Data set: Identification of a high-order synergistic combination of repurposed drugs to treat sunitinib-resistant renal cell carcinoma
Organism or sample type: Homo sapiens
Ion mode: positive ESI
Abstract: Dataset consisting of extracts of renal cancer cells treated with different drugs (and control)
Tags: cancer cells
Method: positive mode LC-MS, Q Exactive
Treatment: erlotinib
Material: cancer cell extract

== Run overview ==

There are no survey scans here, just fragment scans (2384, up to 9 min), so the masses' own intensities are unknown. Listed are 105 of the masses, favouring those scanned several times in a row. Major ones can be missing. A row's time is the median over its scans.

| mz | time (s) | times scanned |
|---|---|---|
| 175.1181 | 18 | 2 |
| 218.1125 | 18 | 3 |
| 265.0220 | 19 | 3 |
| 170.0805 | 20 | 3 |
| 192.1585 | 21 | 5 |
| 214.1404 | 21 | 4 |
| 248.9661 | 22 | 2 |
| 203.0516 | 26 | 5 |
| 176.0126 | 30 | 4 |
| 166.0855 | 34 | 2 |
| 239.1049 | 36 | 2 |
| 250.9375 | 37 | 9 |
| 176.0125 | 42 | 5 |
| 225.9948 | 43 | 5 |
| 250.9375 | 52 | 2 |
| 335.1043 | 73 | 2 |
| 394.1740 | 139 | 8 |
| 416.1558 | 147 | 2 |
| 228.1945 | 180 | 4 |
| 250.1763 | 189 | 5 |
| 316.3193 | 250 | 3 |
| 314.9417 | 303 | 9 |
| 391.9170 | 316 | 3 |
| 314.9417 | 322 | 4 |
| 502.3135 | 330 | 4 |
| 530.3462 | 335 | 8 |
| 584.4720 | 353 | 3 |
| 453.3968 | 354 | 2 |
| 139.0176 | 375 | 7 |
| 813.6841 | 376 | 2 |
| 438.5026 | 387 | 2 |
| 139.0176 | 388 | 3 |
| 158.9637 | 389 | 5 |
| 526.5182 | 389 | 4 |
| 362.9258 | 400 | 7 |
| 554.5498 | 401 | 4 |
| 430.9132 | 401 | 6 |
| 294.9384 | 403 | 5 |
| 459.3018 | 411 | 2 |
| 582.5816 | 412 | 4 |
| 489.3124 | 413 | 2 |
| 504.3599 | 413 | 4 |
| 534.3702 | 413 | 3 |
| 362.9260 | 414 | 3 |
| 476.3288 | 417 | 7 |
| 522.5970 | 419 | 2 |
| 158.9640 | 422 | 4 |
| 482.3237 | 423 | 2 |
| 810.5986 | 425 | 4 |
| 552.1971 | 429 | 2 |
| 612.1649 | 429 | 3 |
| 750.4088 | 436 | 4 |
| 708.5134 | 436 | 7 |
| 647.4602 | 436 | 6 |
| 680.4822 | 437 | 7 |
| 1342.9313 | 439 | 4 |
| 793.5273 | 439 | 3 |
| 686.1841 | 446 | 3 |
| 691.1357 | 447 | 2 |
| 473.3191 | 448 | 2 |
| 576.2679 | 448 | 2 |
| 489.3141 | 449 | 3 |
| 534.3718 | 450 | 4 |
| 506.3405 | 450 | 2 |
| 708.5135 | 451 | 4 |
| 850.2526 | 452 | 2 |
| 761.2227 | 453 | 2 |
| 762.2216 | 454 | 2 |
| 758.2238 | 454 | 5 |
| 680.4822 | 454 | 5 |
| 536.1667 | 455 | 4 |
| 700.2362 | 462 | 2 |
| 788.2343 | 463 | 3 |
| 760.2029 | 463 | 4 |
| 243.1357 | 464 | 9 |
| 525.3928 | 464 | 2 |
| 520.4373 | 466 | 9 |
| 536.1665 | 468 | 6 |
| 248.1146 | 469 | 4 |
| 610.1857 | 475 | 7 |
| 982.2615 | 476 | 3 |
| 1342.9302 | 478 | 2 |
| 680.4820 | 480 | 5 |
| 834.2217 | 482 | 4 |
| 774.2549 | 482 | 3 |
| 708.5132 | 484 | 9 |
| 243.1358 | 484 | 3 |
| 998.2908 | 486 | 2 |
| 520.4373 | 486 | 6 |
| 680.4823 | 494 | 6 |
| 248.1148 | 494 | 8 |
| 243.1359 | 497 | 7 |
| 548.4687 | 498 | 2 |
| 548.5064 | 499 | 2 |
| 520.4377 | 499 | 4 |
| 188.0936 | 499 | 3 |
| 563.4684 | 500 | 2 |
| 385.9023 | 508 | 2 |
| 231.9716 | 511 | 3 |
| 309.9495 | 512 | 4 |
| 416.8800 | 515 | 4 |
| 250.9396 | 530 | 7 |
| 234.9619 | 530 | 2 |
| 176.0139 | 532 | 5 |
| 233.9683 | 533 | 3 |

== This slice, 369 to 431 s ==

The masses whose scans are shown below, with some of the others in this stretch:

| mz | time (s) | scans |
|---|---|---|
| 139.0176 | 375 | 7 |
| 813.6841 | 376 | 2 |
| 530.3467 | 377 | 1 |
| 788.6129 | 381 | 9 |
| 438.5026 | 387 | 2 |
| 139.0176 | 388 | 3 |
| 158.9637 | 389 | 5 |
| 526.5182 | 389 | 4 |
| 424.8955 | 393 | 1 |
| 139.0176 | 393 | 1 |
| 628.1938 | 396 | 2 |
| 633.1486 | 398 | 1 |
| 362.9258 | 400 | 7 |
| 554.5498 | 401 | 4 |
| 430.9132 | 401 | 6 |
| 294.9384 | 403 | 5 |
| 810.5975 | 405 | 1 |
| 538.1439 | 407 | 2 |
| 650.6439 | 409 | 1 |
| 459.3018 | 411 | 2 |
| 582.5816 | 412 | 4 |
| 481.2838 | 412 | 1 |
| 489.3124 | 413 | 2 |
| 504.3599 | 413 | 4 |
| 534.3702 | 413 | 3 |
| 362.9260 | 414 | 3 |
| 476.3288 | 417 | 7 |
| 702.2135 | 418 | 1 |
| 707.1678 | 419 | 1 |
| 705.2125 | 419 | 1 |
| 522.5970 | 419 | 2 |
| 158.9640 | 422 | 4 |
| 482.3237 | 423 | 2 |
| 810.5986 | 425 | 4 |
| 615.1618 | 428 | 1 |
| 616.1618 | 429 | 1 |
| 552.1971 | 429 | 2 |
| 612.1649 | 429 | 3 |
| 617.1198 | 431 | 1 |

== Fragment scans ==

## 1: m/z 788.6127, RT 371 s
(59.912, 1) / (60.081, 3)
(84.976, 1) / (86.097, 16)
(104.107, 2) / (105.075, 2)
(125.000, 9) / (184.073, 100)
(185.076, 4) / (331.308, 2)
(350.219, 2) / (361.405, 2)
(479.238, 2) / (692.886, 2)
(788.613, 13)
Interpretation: Level 3: PC 36:1 | C44H86NO8P | [M+H]+.
Annotated peaks:
- 86.097 C5H12N+
- 125.000 C2H6O4P+
- 184.073 C5H15NO4P+
- 788.613 C44H87NO8P+ precursor

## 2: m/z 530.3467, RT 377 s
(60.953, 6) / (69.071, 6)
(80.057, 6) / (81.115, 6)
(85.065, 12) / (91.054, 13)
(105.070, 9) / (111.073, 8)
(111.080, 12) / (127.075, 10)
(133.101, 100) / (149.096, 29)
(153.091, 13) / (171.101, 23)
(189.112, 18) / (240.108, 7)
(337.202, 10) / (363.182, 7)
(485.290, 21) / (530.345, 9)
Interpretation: Likely formula C31H44O6 ([M+NH4]+, ion C31H48NO6+). Class: Benzene and substituted derivatives.
Annotated peaks:
- 69.071 C5H9+
- 85.065 C5H9O+
- 91.054 C7H7+
- 105.070 C8H9+
- 111.080 C7H11O+
- 127.075 C7H11O2+
- 133.101 C10H13+
- 149.096 C10H13O+
- 153.091 C9H13O2+
- 171.101 C9H15O3+
- 189.112 C9H17O4+
- 337.202 C19H29O5+
- 363.182 C20H27O6+
- 485.290 C29H41O6+ loss of C2H7N
- 530.345 C31H48NO6+ precursor

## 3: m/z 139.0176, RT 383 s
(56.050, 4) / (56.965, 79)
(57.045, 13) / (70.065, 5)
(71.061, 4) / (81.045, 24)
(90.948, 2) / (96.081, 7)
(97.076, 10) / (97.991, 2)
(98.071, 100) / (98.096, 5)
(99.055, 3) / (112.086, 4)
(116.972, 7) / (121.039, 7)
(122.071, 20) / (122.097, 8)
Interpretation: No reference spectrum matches. Formula: undetermined.

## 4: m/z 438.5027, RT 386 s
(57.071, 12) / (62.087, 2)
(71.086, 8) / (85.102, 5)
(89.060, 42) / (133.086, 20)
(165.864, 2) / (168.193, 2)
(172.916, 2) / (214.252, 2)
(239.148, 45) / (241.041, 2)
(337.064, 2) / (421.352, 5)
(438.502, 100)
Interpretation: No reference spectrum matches. Formula: undetermined.

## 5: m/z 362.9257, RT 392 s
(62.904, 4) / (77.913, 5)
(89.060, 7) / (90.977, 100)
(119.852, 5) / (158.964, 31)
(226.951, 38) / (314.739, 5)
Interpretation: Reads as salt cluster ion.

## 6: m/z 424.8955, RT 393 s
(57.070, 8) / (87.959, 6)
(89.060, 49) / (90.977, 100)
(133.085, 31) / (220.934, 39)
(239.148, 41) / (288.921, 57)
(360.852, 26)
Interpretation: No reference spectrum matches. Formula: undetermined.

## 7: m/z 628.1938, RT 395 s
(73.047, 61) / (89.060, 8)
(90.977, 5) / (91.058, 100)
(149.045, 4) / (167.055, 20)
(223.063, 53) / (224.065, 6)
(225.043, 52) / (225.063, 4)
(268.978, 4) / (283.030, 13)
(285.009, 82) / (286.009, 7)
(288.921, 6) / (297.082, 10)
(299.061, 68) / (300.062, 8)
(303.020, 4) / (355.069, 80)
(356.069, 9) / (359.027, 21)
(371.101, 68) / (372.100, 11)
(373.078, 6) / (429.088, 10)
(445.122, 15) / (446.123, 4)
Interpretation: Reads as siloxane background ion.

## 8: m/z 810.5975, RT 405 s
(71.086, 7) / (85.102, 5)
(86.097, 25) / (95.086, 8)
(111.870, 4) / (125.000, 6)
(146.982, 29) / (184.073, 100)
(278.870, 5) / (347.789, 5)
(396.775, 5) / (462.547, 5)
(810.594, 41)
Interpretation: Likely formula C46H84NO8P ([M+H]+, ion C46H85NO8P+). A better scan would help confirm this.
Annotated peaks:
- 71.086 C5H11+
- 85.102 C6H13+
- 86.097 C5H12N+
- 95.086 C7H11+
- 125.000 C2H6O4P+
- 810.594 C46H85NO8P+ precursor

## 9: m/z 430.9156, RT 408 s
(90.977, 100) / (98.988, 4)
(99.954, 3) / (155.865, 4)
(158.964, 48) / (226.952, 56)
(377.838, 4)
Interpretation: Reads as salt cluster ion.

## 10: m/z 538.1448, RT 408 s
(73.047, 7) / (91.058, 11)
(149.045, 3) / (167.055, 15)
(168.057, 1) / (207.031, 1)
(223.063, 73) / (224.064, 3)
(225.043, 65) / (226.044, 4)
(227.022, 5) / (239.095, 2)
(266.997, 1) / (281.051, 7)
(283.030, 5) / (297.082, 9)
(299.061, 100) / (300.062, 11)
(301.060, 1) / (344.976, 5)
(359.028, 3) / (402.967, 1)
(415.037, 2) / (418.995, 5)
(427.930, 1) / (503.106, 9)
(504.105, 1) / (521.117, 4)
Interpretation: Reads as siloxane background ion.

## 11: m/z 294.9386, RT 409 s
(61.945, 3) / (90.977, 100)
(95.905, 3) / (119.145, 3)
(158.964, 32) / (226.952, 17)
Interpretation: Reads as salt cluster ion.

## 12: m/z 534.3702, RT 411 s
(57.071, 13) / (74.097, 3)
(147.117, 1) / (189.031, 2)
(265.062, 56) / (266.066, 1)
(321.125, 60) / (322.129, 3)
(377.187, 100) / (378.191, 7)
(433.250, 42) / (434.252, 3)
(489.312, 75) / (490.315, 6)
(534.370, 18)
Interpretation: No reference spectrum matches. Tentative formulas, best first: C31H53NO4P+ 0.64. Top candidate: [M+H]+ of C31H52NO4P. If C31H53NO4P+: fragment formulas: 489.312 C29H46O4P+, 433.250 C25H38O4P+, 377.187 C21H30O4P+, 321.125 C17H22O4P+, 57.071 C4H9+. Losses from the precursor: C2H7N to 489.312.

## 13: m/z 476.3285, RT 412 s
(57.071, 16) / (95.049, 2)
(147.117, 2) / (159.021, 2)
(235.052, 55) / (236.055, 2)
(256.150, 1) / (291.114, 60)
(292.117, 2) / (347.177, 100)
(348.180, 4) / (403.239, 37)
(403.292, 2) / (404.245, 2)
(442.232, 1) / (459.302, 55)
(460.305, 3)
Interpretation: Tentatively bis(2,4-ditert-butylphenyl) hydrogen phosphite, CC(C)(C)c1ccc(OP(O)Oc2ccc(C(C)(C)C)cc2C(C)(C)C)c(C(C)(C)C)c1 (C28H43O3P, [M+NH4]+). Class: Benzene and substituted derivatives.
Annotated peaks:
- 57.071 C4H9+
- 291.114 C16H20O3P+
- 347.177 C20H28O3P+
- 403.239 C24H36O3P+ loss of C4H11N
- 459.302 C28H44O3P+ loss of NH3
Candidates for C28H43O3P [M+NH4]+, with the chance of each:
- bis(2,4-ditert-butylphenyl) hydrogen phosphite, CC(C)(C)c1ccc(OP(O)Oc2ccc(C(C)(C)C)cc2C(C)(C)C)c(C(C)(C)C)c1 0.58
- not listed 0.42

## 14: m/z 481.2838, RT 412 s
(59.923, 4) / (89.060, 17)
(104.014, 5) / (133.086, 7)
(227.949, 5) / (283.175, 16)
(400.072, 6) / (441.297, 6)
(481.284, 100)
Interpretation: Ion formula C28H43NaO3P+; adduct and structure open. Another ion of the same compound would help confirm this.

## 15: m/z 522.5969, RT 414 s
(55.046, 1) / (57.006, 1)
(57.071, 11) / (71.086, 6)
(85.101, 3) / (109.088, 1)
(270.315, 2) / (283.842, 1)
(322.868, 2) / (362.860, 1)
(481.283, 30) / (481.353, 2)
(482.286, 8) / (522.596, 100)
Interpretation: Ion formula C36H76N+; adduct and structure open.

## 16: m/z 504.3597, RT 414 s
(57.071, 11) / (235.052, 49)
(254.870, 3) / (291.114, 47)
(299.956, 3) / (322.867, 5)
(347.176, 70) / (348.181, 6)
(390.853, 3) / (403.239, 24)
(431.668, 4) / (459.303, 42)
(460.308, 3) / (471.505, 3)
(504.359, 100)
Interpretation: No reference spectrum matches. Formula: undetermined. Losses from the precursor: C2H7N to 459.303.

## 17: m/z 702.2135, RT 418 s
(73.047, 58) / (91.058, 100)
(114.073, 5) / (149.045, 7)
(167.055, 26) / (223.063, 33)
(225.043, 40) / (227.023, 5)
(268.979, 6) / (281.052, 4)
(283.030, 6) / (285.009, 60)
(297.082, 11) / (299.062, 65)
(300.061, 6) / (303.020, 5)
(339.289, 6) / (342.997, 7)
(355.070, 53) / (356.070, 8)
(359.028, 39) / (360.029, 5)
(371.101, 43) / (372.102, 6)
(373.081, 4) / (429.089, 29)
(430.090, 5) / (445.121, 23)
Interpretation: Reads as siloxane background ion.

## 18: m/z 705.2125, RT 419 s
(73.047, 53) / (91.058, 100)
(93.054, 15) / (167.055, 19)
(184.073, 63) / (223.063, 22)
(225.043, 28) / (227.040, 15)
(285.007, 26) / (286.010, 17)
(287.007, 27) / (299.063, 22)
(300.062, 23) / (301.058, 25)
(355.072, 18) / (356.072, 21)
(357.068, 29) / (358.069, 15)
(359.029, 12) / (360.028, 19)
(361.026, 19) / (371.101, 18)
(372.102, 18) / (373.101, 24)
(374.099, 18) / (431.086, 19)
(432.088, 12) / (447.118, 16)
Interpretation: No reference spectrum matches. Formula: undetermined.

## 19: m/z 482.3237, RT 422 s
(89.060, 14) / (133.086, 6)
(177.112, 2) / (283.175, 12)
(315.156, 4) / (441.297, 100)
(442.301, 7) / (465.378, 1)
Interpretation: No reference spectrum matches. Tentative formulas, best first: C23H49NO7P+ 0.28.

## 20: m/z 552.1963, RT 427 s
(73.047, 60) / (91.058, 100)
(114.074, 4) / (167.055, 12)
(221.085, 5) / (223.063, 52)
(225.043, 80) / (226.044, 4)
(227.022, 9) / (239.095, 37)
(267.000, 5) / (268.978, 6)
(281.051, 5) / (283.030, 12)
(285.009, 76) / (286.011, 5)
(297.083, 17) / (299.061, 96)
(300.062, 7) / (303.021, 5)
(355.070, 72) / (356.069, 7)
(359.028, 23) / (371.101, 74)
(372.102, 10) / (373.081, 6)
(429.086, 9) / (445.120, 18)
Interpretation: Reads as siloxane background ion.

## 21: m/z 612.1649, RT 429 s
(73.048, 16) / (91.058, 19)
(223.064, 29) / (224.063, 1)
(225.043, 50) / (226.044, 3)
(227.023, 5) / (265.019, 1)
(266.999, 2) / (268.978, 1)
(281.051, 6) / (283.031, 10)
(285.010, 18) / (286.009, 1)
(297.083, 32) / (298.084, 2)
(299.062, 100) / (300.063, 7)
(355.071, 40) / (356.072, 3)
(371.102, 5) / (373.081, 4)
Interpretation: Reads as siloxane background ion.

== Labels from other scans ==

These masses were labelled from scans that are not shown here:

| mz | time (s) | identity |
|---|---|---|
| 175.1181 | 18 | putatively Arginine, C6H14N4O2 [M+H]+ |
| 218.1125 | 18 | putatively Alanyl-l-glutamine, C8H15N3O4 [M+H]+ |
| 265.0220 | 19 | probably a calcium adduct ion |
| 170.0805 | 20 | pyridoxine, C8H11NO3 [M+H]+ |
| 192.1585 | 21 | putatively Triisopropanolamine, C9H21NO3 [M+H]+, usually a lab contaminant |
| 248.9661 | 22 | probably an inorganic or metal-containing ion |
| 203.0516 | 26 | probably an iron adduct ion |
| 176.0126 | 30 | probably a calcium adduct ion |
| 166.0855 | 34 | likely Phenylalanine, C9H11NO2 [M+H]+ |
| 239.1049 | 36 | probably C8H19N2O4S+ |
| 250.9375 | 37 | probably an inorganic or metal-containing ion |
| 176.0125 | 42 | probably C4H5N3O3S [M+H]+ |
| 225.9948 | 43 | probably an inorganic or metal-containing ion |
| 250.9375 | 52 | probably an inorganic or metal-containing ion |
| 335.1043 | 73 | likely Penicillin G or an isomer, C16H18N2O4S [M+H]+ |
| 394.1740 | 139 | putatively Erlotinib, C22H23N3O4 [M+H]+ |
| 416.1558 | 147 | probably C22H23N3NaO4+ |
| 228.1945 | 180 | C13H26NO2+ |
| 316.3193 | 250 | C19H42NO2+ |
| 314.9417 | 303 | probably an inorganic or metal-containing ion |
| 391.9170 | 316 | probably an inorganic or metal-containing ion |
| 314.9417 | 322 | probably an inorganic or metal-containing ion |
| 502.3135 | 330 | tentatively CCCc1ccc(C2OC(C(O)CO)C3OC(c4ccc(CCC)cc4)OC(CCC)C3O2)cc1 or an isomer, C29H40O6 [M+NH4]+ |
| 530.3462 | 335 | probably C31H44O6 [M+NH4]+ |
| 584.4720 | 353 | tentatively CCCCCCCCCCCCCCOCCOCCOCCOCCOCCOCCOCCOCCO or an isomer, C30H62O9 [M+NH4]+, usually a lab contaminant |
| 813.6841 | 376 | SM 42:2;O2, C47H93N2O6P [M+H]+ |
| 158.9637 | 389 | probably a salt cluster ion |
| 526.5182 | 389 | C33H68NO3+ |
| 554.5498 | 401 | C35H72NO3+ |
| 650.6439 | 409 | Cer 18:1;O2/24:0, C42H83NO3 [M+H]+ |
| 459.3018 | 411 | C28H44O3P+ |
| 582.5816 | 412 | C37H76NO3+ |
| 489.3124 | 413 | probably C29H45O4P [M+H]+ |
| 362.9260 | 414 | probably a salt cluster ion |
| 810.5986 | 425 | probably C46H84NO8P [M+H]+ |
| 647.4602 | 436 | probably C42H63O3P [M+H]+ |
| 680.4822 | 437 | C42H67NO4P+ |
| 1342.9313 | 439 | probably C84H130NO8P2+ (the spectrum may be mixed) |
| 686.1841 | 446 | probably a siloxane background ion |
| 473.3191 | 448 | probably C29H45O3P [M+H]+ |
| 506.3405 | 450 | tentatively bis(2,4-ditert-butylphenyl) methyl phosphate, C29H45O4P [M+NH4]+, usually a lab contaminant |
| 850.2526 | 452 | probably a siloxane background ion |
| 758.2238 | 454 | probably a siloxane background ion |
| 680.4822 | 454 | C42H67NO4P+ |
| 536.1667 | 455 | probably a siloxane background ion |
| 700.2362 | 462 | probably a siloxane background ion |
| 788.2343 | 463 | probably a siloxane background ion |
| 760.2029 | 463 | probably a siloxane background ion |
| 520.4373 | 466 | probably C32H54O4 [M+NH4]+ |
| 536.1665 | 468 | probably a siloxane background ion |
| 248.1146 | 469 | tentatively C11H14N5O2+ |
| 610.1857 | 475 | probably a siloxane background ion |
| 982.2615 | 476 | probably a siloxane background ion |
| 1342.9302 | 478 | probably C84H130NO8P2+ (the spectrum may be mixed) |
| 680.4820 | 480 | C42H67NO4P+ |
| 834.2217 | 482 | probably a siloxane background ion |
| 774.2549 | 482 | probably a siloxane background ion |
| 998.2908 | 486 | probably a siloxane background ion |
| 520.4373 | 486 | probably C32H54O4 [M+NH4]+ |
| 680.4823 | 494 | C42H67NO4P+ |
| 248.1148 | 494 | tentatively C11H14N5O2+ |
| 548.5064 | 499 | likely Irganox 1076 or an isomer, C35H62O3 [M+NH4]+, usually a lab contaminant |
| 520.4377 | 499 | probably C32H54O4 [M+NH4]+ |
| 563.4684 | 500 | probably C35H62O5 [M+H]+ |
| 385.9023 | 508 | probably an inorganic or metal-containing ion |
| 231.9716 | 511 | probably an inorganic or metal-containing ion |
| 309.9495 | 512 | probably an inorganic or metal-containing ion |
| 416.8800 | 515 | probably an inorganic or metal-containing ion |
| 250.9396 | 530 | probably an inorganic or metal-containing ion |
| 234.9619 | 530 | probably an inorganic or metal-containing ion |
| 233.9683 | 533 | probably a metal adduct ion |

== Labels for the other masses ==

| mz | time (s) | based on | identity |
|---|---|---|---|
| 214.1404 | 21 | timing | probably [M+Na]+ of the molecule that gives 192.1585 (putatively Triisopropanolamine), usually a lab contaminant |
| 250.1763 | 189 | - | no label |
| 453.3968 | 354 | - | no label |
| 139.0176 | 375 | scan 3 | no label |
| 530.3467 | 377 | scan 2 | probably C31H44O6 [M+NH4]+ |
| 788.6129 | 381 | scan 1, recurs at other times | PC 36:1, C44H86NO8P [M+H]+ (perhaps background, or a peak's tail) |
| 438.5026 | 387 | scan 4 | no label |
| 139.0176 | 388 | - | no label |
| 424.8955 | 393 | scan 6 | no label |
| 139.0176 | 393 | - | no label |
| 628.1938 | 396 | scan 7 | probably a siloxane background ion |
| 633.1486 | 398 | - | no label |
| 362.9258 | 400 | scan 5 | probably a salt cluster ion |
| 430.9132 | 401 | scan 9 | probably a salt cluster ion |
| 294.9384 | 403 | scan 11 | probably a salt cluster ion |
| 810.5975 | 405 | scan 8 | probably C46H84NO8P [M+H]+ |
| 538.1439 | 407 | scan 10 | probably a siloxane background ion |
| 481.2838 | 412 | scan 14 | probably C28H43NaO3P+ |
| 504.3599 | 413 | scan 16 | no label |
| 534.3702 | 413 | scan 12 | no label |
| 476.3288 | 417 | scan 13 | tentatively bis(2,4-ditert-butylphenyl) hydrogen phosphite, C28H43O3P [M+NH4]+, usually a lab contaminant |
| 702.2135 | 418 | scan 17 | probably a siloxane background ion |
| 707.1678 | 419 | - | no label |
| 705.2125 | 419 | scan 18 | no label |
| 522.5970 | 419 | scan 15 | probably C36H76N+ |
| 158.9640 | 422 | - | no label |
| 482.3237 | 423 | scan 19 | no label |
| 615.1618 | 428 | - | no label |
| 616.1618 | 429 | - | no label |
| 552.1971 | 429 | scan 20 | probably a siloxane background ion |
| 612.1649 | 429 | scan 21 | probably a siloxane background ion |
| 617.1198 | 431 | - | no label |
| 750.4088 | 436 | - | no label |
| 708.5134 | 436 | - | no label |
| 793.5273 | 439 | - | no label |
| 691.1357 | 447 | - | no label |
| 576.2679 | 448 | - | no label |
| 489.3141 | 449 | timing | probably [M+H]+ of the molecule that gives 506.3405 (tentatively bis(2,4-ditert-butylphenyl) methyl phosphate), usually a lab contaminant |
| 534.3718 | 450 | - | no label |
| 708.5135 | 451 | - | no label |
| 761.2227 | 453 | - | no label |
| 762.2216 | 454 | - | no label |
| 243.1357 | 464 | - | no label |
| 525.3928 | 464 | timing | probably [M+Na]+ of the molecule that gives 520.4373 (C32H54O4) |
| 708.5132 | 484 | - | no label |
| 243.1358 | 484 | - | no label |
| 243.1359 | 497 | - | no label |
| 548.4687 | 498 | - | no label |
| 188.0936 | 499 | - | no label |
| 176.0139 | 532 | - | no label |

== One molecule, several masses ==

- At 21 s, 2 masses probably come from one molecule, putatively Triisopropanolamine (C9H21NO3), usually a lab contaminant: 192.1585 [M+H]+ and 214.1404 [M+Na]+.
- At 450 s, 2 masses probably come from one molecule, tentatively bis(2,4-ditert-butylphenyl) methyl phosphate (C29H45O4P), usually a lab contaminant: 506.3405 [M+NH4]+ and 489.3141 [M+H]+.
- At 466 s, 2 masses probably come from one molecule, C32H54O4: 520.4373 [M+NH4]+ and 525.3928 [M+Na]+.